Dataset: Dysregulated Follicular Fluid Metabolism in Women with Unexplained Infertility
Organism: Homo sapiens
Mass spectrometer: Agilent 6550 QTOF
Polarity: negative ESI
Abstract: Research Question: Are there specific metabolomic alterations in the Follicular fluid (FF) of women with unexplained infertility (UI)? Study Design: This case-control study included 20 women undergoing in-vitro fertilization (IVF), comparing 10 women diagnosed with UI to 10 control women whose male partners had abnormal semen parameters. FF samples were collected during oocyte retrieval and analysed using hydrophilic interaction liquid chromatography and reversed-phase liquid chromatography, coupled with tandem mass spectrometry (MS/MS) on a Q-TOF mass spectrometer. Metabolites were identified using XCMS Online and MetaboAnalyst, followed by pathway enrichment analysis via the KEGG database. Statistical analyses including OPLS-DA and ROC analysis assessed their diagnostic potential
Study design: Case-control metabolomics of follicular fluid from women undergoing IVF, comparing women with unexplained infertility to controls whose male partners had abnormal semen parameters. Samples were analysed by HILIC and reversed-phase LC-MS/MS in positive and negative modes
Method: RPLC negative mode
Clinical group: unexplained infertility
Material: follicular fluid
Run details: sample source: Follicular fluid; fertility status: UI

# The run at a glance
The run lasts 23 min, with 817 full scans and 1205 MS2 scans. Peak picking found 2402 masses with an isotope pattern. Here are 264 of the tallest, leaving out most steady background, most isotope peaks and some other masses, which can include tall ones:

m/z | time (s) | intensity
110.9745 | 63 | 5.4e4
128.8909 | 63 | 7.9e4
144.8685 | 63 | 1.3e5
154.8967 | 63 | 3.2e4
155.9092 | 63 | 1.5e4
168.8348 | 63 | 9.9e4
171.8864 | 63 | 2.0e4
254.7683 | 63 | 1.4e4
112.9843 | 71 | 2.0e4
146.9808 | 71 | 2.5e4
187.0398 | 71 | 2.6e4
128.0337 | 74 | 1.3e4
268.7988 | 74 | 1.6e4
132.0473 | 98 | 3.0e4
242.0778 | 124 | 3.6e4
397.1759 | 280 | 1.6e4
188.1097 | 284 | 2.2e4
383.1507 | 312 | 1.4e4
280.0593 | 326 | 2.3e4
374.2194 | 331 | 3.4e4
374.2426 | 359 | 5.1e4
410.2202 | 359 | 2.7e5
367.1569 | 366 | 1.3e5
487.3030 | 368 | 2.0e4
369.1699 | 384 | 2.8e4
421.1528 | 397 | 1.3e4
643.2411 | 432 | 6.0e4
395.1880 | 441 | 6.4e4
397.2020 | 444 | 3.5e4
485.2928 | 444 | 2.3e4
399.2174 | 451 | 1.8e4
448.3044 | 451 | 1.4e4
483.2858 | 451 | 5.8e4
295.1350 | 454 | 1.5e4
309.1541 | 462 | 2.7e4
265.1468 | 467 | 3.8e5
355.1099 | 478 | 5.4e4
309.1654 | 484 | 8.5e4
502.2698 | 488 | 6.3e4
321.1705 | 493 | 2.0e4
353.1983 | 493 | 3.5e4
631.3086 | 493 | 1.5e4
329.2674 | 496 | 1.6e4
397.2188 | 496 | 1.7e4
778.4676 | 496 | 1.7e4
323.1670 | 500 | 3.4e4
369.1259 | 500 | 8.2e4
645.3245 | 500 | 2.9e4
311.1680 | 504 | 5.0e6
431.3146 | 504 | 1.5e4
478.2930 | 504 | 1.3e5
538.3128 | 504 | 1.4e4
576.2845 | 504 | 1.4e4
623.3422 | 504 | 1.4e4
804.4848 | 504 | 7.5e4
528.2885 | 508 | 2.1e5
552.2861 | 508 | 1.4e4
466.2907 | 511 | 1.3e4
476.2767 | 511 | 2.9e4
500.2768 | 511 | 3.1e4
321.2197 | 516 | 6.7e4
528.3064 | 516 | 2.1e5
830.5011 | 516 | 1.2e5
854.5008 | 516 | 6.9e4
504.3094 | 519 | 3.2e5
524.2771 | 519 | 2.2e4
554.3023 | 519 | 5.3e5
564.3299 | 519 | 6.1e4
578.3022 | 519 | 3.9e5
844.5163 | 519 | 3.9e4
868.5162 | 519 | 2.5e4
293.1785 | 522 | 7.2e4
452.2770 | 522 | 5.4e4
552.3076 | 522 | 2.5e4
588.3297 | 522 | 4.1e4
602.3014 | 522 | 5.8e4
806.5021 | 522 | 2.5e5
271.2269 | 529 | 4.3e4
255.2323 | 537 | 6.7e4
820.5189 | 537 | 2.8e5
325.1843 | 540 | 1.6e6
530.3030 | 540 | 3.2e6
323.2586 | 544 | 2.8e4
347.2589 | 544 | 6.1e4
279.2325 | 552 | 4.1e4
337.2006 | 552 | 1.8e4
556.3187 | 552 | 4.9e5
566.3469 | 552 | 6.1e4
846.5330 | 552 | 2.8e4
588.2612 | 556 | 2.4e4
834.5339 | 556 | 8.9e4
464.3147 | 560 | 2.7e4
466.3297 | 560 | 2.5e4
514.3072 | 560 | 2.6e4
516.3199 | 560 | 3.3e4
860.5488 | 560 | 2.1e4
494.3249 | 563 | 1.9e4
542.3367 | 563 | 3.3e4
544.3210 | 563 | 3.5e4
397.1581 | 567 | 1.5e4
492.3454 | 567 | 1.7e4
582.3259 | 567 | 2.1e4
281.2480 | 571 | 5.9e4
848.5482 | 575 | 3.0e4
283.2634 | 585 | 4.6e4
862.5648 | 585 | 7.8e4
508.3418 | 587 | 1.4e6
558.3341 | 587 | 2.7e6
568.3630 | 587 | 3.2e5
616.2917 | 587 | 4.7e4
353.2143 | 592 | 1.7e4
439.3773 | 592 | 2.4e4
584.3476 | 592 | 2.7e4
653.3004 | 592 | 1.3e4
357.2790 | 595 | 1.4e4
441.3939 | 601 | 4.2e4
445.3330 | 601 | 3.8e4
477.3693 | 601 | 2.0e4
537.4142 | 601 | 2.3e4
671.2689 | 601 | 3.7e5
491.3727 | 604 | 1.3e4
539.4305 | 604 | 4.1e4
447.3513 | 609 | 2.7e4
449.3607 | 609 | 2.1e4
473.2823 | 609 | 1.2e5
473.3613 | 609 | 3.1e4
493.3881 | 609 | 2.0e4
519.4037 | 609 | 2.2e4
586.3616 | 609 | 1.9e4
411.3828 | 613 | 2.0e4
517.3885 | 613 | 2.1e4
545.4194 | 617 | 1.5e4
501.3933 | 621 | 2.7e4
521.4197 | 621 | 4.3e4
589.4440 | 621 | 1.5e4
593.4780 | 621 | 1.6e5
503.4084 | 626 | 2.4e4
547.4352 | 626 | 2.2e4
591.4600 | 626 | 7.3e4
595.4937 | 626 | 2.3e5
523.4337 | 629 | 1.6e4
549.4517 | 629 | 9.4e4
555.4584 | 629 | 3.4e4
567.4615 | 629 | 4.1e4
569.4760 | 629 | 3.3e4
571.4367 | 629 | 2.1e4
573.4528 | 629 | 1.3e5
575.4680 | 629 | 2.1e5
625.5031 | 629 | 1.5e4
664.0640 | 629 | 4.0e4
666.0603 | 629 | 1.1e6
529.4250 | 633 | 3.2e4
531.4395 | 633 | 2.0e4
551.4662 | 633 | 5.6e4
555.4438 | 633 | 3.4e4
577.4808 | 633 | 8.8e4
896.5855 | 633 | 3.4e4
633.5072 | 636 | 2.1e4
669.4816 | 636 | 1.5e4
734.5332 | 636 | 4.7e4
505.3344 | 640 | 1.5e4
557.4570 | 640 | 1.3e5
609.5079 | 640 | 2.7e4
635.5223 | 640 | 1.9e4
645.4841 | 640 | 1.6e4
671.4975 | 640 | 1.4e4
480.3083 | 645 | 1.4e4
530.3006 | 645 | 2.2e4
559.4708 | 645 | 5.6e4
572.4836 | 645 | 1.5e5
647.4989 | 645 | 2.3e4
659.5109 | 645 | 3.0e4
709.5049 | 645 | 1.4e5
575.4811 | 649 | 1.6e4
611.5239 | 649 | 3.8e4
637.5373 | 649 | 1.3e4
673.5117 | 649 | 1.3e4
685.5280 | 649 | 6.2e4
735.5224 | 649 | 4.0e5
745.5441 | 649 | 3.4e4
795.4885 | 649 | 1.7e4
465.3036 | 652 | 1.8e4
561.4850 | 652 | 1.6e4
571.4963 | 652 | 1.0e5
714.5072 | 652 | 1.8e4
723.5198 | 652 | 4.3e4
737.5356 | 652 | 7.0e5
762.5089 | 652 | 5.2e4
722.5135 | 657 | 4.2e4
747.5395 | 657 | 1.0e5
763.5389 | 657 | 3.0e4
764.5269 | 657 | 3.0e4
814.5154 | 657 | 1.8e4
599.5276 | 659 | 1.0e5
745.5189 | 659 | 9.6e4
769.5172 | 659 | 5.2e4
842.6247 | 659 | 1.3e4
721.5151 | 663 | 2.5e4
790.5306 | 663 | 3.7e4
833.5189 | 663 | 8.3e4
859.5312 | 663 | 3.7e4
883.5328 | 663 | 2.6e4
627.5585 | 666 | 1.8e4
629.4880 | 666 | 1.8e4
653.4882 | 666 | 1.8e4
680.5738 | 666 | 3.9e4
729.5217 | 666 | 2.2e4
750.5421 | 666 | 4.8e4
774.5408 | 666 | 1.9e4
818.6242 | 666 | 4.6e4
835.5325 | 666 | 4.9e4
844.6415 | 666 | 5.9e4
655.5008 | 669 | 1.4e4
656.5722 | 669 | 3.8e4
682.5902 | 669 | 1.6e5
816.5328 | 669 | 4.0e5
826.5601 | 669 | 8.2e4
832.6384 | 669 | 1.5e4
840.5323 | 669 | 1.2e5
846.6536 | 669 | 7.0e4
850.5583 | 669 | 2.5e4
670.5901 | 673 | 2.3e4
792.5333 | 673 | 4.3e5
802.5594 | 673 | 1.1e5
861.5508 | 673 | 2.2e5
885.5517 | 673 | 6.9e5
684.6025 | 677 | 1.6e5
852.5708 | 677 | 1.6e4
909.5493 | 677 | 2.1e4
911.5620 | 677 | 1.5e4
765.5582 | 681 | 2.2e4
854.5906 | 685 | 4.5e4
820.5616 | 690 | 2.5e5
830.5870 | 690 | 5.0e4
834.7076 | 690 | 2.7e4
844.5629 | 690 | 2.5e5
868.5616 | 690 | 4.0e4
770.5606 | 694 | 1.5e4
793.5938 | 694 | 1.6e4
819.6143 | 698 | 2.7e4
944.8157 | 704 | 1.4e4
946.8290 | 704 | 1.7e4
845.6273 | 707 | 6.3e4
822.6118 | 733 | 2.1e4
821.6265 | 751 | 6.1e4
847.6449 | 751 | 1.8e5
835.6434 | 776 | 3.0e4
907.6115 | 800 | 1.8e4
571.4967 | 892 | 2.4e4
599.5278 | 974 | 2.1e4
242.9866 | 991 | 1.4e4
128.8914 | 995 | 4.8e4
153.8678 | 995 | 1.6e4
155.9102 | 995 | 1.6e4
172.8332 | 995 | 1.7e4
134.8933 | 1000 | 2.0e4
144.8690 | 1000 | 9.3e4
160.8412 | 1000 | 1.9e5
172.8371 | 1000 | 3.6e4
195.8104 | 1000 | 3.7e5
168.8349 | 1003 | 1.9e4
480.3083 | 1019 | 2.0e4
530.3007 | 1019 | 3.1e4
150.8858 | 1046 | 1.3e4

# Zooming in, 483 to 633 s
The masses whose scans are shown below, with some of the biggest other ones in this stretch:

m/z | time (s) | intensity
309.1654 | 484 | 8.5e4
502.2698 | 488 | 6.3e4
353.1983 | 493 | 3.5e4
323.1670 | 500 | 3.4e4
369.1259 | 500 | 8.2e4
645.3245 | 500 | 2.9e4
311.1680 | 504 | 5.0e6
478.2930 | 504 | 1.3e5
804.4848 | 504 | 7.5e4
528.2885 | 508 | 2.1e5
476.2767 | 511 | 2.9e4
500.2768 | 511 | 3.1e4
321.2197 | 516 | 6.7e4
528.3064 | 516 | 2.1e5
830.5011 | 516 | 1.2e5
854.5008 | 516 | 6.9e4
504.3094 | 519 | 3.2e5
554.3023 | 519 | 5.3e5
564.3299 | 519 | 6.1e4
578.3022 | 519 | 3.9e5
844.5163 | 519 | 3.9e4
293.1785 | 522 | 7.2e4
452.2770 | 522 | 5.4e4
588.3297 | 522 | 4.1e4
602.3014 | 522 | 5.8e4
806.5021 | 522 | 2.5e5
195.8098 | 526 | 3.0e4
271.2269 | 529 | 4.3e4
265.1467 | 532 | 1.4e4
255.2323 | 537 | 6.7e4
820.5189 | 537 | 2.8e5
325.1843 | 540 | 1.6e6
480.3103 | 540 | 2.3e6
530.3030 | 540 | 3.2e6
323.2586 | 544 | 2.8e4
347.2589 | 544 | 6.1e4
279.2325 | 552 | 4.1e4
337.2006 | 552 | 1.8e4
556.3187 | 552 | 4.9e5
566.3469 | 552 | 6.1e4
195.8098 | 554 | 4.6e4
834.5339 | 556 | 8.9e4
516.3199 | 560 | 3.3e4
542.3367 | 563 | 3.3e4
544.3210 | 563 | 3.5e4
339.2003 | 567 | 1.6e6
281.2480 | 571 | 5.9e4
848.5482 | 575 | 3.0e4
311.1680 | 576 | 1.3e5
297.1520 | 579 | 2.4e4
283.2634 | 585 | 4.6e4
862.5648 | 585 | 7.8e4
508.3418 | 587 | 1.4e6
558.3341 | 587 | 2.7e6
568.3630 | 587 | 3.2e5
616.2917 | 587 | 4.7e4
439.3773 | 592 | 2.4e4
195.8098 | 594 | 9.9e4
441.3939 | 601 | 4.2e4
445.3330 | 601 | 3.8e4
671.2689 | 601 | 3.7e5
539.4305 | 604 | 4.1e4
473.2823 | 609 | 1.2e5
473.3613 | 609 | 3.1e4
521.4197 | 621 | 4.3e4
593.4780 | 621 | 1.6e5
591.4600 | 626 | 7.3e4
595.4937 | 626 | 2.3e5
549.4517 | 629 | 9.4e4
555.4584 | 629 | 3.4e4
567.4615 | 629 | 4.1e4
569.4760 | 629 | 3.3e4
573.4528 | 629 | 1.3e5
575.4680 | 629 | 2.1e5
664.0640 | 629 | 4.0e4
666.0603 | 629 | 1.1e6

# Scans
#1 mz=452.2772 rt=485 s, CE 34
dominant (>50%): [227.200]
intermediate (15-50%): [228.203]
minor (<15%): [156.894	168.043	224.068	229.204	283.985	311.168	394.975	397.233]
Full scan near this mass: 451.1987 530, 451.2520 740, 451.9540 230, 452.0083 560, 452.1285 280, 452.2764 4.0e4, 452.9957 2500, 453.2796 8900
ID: Likely the lipid LPC 13:0 (C21H44NO7P, [M-H]-). A better scan would help confirm this.

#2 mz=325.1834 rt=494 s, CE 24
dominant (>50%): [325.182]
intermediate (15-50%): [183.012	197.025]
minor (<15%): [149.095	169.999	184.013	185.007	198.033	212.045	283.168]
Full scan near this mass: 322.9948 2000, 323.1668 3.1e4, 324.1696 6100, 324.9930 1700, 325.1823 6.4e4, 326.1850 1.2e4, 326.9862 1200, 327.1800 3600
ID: Ion formula probably C18H29O3S-. The call may need more than this one scan.
Candidates for C18H30O3S [M-H]-, with the chance of each: 4-dodecan-3-ylbenzenesulfonic acid, CCCCCCCCCC(CC)c1ccc(S(=O)(=O)O)cc1: 8%; 4-dodecan-6-ylbenzenesulfonic acid, CCCCCCC(CCCCC)c1ccc(S(=O)(=O)O)cc1: 6%; 4-dodecan-2-ylbenzenesulfonic acid, CCCCCCCCCCC(C)c1ccc(S(=O)(=O)O)cc1: 3%; none of these: 83%

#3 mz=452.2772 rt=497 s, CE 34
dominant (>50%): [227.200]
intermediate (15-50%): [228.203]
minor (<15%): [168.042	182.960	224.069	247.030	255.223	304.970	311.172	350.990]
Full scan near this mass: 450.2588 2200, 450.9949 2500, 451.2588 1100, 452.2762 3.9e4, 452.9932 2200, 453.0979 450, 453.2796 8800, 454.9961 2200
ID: Ion formula probably C28H38NO4-.

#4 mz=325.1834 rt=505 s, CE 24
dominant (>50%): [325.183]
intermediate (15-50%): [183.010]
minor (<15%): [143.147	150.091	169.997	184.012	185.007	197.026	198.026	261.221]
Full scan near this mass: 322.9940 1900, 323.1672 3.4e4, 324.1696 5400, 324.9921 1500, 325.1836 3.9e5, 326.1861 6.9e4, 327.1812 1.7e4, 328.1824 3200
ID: Ion C18H29O3S-, likely [M-H]- of C18H30O3S; structure open. A better scan would help confirm this.

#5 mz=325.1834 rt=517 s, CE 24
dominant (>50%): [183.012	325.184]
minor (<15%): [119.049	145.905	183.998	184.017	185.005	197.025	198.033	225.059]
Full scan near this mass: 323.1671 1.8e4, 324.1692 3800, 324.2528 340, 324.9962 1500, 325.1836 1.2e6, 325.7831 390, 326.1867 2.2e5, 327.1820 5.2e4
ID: Ion C18H29O3S-, likely [M-H]- of C18H30O3S; structure open. A better scan would help confirm this.

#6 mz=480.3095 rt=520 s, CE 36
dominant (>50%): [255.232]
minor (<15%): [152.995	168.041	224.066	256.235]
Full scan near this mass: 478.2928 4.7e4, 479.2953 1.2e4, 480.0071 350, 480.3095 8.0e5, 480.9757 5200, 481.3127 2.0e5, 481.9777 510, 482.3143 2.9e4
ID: Ion C23H47NO7P-, likely [M-H]- of C23H48NO7P; structure open. Likely class: Glycerophospholipids.

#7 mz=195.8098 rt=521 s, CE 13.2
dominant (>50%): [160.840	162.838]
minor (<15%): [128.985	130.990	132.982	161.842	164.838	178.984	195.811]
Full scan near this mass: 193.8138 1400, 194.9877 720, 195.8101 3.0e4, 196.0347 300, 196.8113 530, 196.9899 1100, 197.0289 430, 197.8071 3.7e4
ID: Likely inorganic or metal-containing ion.

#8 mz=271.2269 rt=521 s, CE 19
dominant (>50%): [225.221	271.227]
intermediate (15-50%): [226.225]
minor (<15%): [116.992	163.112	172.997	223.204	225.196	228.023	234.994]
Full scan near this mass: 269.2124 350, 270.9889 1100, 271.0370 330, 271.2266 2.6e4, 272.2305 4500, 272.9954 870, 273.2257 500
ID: Ion formula C16H31O3-; adduct and structure open. Likely class: Fatty Acyls.

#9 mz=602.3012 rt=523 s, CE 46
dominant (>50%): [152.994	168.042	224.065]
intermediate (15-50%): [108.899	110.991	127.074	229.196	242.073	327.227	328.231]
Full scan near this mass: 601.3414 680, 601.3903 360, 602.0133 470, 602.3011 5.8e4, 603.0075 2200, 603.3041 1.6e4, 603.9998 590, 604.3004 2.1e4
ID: No confident match or formula.

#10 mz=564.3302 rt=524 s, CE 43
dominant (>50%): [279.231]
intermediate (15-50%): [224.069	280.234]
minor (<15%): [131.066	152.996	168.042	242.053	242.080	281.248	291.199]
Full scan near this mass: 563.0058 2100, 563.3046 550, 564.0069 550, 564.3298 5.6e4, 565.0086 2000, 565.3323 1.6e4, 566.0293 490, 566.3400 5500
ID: Tentatively the lipid LPC 18:2 (C26H50NO7P, [M+HCOO]-).

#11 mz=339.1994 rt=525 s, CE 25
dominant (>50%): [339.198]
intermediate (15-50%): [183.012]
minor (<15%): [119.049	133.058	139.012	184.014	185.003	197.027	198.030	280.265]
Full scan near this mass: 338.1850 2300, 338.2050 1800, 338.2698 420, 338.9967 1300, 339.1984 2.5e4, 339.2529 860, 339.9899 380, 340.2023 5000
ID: Ranked ion formulas (unconfirmed): C19H31O3S-, score 0.11.

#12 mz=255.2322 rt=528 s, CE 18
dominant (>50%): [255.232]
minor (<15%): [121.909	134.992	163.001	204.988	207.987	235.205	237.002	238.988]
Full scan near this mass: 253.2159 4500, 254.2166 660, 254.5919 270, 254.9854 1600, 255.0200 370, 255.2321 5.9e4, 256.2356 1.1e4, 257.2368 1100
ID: Appears at about the same time as scan 6, which has this ion among its fragments, so it may be a piece broken off in the ion source. Without that clue: Ion formula probably C16H31O2-. A better scan would help confirm this.

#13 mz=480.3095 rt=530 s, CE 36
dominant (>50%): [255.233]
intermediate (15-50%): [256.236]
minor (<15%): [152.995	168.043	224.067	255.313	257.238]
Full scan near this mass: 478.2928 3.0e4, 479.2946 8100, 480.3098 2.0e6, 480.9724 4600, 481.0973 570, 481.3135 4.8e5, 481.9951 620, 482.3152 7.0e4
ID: Ion formula probably C23H47NO7P-. A better scan would help confirm this.

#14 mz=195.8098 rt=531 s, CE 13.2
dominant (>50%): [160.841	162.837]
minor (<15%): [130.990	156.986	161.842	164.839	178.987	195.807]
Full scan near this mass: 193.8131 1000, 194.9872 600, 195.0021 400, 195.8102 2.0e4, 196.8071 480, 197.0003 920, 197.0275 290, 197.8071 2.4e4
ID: Likely inorganic or metal-containing ion.

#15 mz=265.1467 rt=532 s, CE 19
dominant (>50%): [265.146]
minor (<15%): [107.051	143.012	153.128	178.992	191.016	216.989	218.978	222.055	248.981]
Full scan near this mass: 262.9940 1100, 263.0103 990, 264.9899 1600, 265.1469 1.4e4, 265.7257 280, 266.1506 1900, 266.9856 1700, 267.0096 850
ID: Not annotated.

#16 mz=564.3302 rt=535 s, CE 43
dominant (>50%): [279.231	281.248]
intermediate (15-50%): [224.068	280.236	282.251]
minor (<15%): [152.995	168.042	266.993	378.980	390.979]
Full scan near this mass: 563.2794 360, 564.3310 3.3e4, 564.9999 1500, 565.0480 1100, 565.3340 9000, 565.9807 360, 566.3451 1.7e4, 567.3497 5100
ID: Tentatively the lipid LPC 18:2 (C26H50NO7P, [M+HCOO]-). A better scan would help confirm this.

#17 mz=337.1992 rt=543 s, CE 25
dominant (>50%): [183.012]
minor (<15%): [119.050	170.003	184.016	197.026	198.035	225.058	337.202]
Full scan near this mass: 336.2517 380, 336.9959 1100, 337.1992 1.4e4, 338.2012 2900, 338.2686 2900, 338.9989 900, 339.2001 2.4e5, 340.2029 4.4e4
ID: Ion formula probably C19H29O5-. Much of the strong signal is not assigned to this ion.

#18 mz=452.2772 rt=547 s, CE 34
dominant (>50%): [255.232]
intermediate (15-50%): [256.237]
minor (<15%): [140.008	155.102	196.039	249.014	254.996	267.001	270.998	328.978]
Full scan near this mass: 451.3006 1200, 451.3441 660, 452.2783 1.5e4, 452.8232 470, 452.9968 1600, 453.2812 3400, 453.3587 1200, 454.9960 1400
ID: Tentatively the lipid LPE 16:0 (C21H44NO7P, [M-H]-).

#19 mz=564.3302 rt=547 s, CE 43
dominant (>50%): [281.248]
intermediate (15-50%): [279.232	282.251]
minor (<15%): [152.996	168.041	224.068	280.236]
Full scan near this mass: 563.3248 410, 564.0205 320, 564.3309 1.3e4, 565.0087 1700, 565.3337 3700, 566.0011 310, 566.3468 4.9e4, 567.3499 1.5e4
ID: Ion formula probably C27H51NO9P-. A better scan would help confirm this.

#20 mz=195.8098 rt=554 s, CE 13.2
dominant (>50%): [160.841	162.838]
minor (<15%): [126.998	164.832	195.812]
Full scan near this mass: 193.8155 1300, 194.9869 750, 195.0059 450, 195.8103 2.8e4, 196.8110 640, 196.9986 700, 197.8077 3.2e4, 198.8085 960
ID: Likely inorganic or metal-containing ion.

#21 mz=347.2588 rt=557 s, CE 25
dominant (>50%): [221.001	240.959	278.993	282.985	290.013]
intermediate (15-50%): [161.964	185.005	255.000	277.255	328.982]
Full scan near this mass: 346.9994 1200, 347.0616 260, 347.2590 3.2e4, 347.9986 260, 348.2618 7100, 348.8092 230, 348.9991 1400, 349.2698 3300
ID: Ion formula probably C22H35O3-. A better scan would help confirm this. Much of the strong signal is not assigned to this ion.

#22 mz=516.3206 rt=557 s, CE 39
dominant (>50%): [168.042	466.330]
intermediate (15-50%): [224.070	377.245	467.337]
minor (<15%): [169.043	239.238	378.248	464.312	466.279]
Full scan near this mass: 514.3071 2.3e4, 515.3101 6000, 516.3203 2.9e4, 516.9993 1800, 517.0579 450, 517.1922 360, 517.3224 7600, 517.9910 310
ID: Ion formula probably C24H52ClNO6P-.

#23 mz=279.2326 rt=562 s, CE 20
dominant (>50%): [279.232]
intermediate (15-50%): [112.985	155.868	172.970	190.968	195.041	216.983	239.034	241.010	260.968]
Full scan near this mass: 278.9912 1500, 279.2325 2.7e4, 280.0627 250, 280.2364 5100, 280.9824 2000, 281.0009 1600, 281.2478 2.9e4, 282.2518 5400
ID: Ion formula probably C18H31O2-. A better scan would help confirm this. Much of the strong signal is not assigned to this ion.

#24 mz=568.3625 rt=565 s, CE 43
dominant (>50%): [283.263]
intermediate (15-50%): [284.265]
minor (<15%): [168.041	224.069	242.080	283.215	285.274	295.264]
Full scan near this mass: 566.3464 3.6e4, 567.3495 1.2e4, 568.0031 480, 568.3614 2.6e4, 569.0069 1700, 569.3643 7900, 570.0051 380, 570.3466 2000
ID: Lipid LPC 18:0 (C26H54NO7P, [M+HCOO]-); chains and positions are not fixed.

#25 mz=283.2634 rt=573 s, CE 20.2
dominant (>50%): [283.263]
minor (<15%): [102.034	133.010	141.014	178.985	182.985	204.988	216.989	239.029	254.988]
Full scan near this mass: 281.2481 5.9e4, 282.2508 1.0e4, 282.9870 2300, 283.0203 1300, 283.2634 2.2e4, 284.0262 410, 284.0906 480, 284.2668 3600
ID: Elutes with scan 24, whose fragments include this mass, so it may be a piece broken off in the ion source. Without that clue: Ion formula C18H35O2-; adduct and structure open. Possibly formed in the source.

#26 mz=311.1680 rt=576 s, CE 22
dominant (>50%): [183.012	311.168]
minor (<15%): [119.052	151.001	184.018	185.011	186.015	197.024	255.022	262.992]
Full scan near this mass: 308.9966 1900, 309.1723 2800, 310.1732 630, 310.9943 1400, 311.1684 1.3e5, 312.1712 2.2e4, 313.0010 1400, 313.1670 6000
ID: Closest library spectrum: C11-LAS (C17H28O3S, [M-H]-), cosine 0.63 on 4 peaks; too weak to name it.

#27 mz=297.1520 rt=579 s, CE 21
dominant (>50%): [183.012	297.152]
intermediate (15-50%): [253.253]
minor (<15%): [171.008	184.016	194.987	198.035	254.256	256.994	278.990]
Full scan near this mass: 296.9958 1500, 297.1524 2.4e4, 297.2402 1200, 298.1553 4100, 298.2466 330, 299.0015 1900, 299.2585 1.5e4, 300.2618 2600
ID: Ion formula probably C16H25O3S-.
Candidates for C16H26O3S [M-H]-, with the chance of each: 4-decylbenzenesulfonic acid, CCCCCCCCCCc1ccc(S(=O)(=O)O)cc1: 20%; none of these: 80%

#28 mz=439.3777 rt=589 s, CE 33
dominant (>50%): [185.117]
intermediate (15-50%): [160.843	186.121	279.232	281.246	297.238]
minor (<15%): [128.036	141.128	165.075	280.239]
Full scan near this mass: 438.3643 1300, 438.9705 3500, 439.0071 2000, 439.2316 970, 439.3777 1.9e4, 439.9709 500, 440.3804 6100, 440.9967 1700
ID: Ranked ion formulas (unconfirmed): C27H51O4-, score 0.25.

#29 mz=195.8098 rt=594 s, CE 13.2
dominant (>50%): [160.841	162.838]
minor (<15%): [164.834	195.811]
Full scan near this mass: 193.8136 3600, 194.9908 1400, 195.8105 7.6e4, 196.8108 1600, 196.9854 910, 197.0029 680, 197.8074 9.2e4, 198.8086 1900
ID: Likely inorganic or metal-containing ion.

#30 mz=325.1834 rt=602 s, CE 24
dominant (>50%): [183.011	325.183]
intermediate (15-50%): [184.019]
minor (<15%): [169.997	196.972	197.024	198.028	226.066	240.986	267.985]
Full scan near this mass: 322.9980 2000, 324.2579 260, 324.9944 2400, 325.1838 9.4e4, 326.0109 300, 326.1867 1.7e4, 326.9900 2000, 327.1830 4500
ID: Ion C18H29O3S-, likely [M-H]- of C18H30O3S; structure open. Likely class: Benzene and substituted derivatives. A better scan would help confirm this.
Candidates for C18H30O3S [M-H]-, with the chance of each: Dodecylbenzenesulfonic acid, CCCCCCCCCCCCc1ccc(S(=O)(=O)O)cc1: 27%; 4-dodecan-3-ylbenzenesulfonic acid, CCCCCCCCCC(CC)c1ccc(S(=O)(=O)O)cc1: 10%; 2-dodecylbenzenesulfonic acid, CCCCCCCCCCCCc1ccccc1S(=O)(=O)O: 6%; none of these: 57%

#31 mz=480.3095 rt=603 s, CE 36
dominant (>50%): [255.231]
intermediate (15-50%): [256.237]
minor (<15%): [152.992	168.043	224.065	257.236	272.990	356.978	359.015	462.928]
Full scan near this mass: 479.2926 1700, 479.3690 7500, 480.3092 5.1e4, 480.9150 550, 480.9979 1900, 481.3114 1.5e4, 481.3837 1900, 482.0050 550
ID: Ion C23H47NO7P-, likely [M-H]- of C23H48NO7P; structure open. Likely class: Glycerophospholipids. A better scan would help confirm this.
Candidates for C23H48NO7P [M-H]-, with the chance of each: CCCCCCCCCCCCCCCC(=O)OCC(O)COP(=O)(O)OCCN(C)C: 18%; CCCCCCCCCCCCCCCC(=O)OC(COCC)COP(=O)(O)OCCN: 4%; none of these: 78%

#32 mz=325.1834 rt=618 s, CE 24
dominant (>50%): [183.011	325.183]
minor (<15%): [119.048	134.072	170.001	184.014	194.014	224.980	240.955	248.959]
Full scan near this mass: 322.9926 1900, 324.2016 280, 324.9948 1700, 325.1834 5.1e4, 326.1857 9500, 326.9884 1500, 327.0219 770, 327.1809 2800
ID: Ion formula probably C18H29O3S-. The call may need more than this one scan.
Candidates for C18H30O3S [M-H]-, with the chance of each: 4-dodecan-2-ylbenzenesulfonic acid, CCCCCCCCCCC(C)c1ccc(S(=O)(=O)O)cc1: 11%; 4-dodecan-3-ylbenzenesulfonic acid, CCCCCCCCCC(CC)c1ccc(S(=O)(=O)O)cc1: 8%; 4-dodecan-4-ylbenzenesulfonic acid, CCCCCCCCC(CCC)c1ccc(S(=O)(=O)O)cc1: 3%; none of these: 78%

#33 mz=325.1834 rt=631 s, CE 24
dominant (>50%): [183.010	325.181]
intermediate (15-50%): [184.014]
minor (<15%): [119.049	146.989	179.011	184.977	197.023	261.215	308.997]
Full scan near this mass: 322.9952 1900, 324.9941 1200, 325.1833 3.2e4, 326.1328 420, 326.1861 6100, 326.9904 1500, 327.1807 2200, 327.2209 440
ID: Ion C18H29O3S-, likely [M-H]- of C18H30O3S; structure open. Likely class: Benzene and substituted derivatives.

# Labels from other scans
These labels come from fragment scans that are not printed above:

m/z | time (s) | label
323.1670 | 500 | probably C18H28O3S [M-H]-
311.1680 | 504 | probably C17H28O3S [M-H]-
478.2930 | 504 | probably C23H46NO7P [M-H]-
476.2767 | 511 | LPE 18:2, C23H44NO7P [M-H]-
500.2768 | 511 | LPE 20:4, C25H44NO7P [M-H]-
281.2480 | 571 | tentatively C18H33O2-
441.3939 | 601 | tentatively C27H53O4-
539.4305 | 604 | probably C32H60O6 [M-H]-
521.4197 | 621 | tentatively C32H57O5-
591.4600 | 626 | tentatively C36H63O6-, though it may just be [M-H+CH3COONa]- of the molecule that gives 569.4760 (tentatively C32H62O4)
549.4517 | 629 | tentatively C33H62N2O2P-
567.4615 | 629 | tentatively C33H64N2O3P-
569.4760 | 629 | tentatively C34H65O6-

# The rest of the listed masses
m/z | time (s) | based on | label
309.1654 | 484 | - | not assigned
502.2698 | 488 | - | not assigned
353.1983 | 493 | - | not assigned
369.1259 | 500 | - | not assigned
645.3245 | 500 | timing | probably [2M+Na-2H]- of the molecule that gives 311.1680 (C17H28O3S)
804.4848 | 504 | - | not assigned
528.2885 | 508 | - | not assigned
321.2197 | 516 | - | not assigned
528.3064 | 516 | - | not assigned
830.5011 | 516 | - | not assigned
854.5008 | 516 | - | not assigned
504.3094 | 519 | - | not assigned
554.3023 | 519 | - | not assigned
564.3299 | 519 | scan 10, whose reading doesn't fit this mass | not assigned
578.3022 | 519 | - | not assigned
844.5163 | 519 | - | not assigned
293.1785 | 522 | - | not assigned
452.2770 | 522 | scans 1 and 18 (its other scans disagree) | likely LPC 13:0, C21H44NO7P [M-H]-, often an added standard
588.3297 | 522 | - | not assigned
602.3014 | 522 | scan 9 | not assigned
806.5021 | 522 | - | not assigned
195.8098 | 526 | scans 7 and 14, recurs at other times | probably an inorganic or metal-containing ion (perhaps background, or a peak's tail)
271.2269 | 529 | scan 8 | C16H31O3-
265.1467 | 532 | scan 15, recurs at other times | not assigned (perhaps background, or a peak's tail)
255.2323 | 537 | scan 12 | tentatively C16H31O2-
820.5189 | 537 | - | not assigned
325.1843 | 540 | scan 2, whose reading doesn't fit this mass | not assigned
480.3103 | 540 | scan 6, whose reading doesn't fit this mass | not assigned
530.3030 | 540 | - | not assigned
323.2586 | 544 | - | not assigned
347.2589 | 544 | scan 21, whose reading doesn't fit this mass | not assigned
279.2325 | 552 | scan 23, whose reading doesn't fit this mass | not assigned
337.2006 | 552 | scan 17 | tentatively C19H29O5- (the spectrum may be mixed)
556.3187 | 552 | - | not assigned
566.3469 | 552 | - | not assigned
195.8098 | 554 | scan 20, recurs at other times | probably an inorganic or metal-containing ion (perhaps background, or a peak's tail)
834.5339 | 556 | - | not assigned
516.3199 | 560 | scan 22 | tentatively C24H52ClNO6P-
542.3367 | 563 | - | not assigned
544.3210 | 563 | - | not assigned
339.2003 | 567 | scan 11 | not assigned
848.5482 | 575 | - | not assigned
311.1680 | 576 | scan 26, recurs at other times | not assigned (perhaps background, or a peak's tail)
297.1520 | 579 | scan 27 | tentatively C16H25O3S-
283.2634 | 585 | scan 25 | probably C18H35O2-
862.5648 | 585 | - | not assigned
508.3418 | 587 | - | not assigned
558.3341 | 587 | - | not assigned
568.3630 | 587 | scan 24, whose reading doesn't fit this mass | not assigned
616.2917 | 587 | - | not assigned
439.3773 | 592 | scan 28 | not assigned
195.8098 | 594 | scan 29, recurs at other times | probably an inorganic or metal-containing ion (perhaps background, or a peak's tail)
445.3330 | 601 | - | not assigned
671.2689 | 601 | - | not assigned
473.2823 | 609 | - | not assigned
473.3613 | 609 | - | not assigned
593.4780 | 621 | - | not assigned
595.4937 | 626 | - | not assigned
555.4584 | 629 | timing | probably [M+HCOO]- of the molecule that gives 569.4760 (tentatively C32H62O4)
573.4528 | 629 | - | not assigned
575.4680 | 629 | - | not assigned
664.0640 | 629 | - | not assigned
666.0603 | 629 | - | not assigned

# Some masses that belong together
- At 504 s, 2 masses probably come from one molecule, C17H28O3S: 311.1680 [M-H]- and 645.3245 [2M+Na-2H]-.
- At 629 s, 2 masses probably come from one molecule, C32H62O4: 569.4760 [M+CH3COO]- and 555.4584 [M+HCOO]-.